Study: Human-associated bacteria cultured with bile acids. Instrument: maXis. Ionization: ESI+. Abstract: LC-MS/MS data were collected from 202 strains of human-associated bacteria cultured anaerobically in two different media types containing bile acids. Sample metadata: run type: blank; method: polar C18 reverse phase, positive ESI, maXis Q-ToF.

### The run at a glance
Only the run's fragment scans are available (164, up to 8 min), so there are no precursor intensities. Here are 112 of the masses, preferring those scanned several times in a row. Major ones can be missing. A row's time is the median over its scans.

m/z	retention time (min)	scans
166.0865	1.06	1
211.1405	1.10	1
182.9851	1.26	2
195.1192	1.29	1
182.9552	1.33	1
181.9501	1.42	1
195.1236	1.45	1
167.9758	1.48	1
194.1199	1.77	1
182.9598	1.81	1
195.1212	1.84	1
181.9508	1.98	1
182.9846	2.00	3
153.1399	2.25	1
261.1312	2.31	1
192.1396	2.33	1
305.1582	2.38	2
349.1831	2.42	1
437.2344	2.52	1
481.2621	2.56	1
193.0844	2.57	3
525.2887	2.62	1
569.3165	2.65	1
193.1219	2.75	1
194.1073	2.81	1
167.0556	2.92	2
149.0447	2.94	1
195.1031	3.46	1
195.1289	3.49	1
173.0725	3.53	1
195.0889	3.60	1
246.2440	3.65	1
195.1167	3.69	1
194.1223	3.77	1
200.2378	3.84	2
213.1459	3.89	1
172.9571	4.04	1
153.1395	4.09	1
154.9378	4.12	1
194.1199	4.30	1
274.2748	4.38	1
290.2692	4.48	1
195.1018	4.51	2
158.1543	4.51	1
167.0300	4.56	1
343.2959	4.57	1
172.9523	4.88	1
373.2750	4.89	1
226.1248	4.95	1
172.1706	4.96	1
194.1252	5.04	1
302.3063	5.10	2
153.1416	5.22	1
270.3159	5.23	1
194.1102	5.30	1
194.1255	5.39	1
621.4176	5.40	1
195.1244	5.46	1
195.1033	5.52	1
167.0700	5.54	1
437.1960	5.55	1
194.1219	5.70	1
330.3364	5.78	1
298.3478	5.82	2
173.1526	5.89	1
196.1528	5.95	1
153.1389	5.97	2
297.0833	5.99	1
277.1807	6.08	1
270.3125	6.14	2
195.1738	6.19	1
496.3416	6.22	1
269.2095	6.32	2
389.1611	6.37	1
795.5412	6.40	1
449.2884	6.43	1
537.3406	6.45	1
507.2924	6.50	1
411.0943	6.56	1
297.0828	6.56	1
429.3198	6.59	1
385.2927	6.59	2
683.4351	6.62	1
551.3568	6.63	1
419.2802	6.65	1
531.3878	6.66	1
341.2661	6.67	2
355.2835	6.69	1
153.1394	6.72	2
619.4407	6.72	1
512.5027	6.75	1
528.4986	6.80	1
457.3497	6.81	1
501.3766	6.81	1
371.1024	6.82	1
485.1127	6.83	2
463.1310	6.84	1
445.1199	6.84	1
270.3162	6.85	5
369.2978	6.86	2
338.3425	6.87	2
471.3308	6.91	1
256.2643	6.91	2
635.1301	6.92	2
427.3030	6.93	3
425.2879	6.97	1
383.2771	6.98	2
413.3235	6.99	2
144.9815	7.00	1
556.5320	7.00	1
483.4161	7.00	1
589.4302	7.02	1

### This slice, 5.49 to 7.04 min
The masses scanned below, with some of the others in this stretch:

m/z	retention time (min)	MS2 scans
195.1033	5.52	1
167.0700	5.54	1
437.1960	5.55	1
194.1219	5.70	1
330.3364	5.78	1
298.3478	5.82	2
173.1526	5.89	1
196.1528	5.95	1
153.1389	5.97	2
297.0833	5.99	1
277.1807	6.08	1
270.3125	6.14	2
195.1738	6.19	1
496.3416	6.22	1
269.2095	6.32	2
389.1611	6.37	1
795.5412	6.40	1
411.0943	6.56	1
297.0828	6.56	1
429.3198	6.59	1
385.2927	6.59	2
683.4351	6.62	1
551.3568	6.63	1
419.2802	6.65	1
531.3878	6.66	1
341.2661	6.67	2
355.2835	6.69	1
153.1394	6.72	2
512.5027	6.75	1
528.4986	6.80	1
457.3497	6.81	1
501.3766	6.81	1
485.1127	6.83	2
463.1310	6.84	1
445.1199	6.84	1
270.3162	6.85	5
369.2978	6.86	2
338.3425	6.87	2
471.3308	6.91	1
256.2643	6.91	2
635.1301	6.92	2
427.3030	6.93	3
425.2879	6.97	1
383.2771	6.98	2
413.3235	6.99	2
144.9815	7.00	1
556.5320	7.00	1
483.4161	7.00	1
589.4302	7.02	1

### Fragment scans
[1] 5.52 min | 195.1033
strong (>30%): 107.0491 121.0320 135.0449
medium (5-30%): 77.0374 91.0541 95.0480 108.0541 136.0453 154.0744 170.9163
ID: Low-mass fragments fit 91.0541 C7H7+. Commonly read as 91.0541 (benzyl or tropylium), though other structures fit. No confident formula. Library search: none.

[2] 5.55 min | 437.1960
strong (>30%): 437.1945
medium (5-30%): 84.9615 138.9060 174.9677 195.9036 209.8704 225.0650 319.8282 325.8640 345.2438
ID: Ion formula probably C24H30NaO6+. This scan alone may not settle the call.

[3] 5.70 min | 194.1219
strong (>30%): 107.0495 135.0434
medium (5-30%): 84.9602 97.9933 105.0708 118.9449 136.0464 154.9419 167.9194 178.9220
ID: No confident formula. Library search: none.

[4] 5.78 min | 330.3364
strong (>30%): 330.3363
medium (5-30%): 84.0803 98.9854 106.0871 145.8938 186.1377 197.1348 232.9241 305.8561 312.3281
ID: Ion formula probably C20H44NO2+.

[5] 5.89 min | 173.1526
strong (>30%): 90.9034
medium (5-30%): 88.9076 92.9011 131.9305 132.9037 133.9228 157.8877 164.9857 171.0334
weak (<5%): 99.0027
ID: Ion C10H21O2+, likely [M+H]+ of C10H20O2; structure open. Much of the strong signal is not assigned to this ion.

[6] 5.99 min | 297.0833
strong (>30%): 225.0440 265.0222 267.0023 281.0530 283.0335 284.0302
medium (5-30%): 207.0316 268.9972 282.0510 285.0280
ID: Reads as siloxane background ion. This scan alone may not settle the call. Estimated probability 0.91.

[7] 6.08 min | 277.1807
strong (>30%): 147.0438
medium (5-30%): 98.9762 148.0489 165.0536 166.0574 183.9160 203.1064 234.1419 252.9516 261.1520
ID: Ion formula probably C17H25O3+. Much of the strong signal is not assigned to this ion.

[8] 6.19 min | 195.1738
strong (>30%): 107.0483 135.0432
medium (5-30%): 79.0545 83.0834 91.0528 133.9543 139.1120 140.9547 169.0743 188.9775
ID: Mass differences fit C4H8 to 139.1120. Ion formula probably C13H23O+. This scan alone may not settle the call. Much of the strong signal is not assigned to this ion.

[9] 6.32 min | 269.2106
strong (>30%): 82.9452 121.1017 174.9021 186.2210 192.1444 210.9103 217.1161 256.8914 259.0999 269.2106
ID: Low-mass fragments fit 121.1017 C9H13+. No confident formula. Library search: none.

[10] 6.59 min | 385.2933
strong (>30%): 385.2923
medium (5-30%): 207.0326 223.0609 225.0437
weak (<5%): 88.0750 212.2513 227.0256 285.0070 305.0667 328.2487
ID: Reads as siloxane background ion. This scan alone may not settle the call. Estimated probability 0.93.

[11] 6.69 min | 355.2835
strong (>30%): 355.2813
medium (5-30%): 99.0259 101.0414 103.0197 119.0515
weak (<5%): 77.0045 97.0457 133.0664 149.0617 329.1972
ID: No confident formula. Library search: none.

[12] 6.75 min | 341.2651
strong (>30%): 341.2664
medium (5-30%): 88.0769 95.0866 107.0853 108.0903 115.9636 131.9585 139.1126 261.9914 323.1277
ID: Low-mass fragments fit 139.1126 C9H15O+, 107.0853 C8H11+. No confident formula. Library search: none.

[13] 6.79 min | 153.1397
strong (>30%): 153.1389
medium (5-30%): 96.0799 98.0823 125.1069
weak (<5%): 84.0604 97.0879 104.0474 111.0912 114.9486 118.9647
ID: Ion formula probably C9H17N2+. This scan alone may not settle the call. Estimated probability 0.87.

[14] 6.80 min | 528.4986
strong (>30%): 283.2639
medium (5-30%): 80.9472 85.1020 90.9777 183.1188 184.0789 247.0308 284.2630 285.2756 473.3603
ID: Ion formula probably C32H66NO4+. Estimated probability 0.62. Likely class: Fatty Acyls.
Structure candidates for C32H62O4 [M+NH4]+, most likely first: 0.13 4-tetradecanoyloxybutyl tetradecanoate, CCCCCCCCCCCCCC(=O)OCCCCOC(=O)CCCCCCCCCCCCC; 0.05 5-tetradecanoyloxyoctadecanoic acid, CCCCCCCCCCCCCC(=O)OC(CCCCCCCCCCCCC)CCCC(=O)O; 0.04 (2-methyl-3-tetradecanoyloxypropyl) tetradecanoate, CCCCCCCCCCCCCC(=O)OCC(C)COC(=O)CCCCCCCCCCCCC; 0.04 2-tetradecanoyloxybutyl tetradecanoate, CCCCCCCCCCCCCC(=O)OCC(CC)OC(=O)CCCCCCCCCCCCC; 0.03 tetradecanoyl octadecaneperoxoate, CCCCCCCCCCCCCCCCCC(=O)OOC(=O)CCCCCCCCCCCCC; 0.71 something else

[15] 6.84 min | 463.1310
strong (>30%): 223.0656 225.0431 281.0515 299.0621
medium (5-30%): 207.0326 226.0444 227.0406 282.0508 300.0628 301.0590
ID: No confident formula. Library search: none.

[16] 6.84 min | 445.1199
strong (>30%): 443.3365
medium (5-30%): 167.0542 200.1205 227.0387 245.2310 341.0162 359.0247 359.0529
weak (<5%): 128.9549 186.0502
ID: Ion formula probably C23H20F3N2O2S+. Another ion of the same compound would help confirm this. Much of the strong signal is not assigned to this ion.

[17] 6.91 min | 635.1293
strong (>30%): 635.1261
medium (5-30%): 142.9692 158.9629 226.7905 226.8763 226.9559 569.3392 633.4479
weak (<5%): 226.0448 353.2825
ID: Reads as inorganic or metal-containing ion. This scan alone may not settle the call. Estimated probability 0.78.

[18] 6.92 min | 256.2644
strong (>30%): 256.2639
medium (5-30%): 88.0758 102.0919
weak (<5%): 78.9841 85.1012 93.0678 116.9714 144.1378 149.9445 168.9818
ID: Ion C16H34NO+, likely [M+H]+ of C16H33NO; structure open. Estimated probability 0.85.

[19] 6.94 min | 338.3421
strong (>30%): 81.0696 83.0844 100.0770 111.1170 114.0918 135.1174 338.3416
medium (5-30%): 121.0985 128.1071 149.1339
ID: Composition C22H44NO+; not identified further.

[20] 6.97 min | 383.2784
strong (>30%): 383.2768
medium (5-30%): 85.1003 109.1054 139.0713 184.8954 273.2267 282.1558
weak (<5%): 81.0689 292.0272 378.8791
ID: Ion formula probably C22H39O5+. This scan alone may not settle the call.

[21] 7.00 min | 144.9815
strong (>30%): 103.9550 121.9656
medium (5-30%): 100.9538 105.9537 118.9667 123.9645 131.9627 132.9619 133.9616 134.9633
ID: Reads as inorganic or metal-containing ion. Estimated probability 0.80.

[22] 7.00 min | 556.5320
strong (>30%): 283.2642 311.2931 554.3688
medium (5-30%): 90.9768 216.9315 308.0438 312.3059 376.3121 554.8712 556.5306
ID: Tentatively FAHFA 34:0, CCCCCCCCCCCCCCCC(=O)OC(CCCCCCCCC)CCCCCCCC(=O)O or a related isomer (C34H66O4, [M+NH4]+).

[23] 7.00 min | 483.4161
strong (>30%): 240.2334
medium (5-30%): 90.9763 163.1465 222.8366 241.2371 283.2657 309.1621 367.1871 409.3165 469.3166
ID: Candidate ion formulas, none certain: C28H55N2O4+, score 0.12. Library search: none.

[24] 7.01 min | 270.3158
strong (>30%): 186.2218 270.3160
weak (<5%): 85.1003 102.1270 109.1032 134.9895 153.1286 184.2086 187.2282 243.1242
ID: Composition C18H40N+; not identified further. Estimated probability 0.98. Likely class: Organonitrogen compounds. This scan alone may not settle the call.

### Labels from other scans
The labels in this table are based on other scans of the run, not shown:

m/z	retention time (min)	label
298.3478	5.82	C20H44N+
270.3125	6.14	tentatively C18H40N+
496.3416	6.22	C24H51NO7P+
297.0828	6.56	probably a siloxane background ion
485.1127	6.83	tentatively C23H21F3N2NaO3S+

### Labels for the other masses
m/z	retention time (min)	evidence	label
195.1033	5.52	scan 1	unlabelled
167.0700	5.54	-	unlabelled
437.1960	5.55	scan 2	tentatively C24H30NaO6+
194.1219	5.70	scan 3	unlabelled
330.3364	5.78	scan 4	tentatively C20H44NO2+
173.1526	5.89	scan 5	probably C10H20O2 [M+H]+ (the spectrum may be mixed)
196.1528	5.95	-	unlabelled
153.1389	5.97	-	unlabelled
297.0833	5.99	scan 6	probably a siloxane background ion
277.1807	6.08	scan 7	tentatively C17H25O3+ (the spectrum may be mixed)
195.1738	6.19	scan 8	tentatively C13H23O+ (the spectrum may be mixed)
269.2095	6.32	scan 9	unlabelled
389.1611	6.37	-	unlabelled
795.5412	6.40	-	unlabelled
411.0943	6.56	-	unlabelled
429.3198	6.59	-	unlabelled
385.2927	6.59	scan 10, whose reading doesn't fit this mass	unlabelled
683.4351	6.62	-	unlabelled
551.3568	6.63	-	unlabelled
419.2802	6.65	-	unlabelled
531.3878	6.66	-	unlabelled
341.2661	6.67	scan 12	unlabelled
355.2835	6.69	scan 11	unlabelled
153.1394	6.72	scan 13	tentatively C9H17N2+
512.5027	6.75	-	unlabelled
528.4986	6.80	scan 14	tentatively C32H66NO4+
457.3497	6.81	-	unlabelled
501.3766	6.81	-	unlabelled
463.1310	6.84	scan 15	unlabelled
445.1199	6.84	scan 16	tentatively C23H20F3N2O2S+ (the spectrum may be mixed)
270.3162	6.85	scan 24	probably C18H40N+
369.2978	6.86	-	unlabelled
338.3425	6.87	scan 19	probably C22H44NO+
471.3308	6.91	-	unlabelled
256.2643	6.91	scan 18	probably C16H33NO [M+H]+
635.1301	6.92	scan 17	probably an inorganic or metal-containing ion
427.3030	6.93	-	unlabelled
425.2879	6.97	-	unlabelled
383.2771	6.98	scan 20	tentatively C22H39O5+
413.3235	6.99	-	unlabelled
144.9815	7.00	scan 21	probably an inorganic or metal-containing ion
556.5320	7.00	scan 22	tentatively FAHFA 34:0 or an isomer, C34H66O4 [M+NH4]+
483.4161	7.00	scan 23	unlabelled
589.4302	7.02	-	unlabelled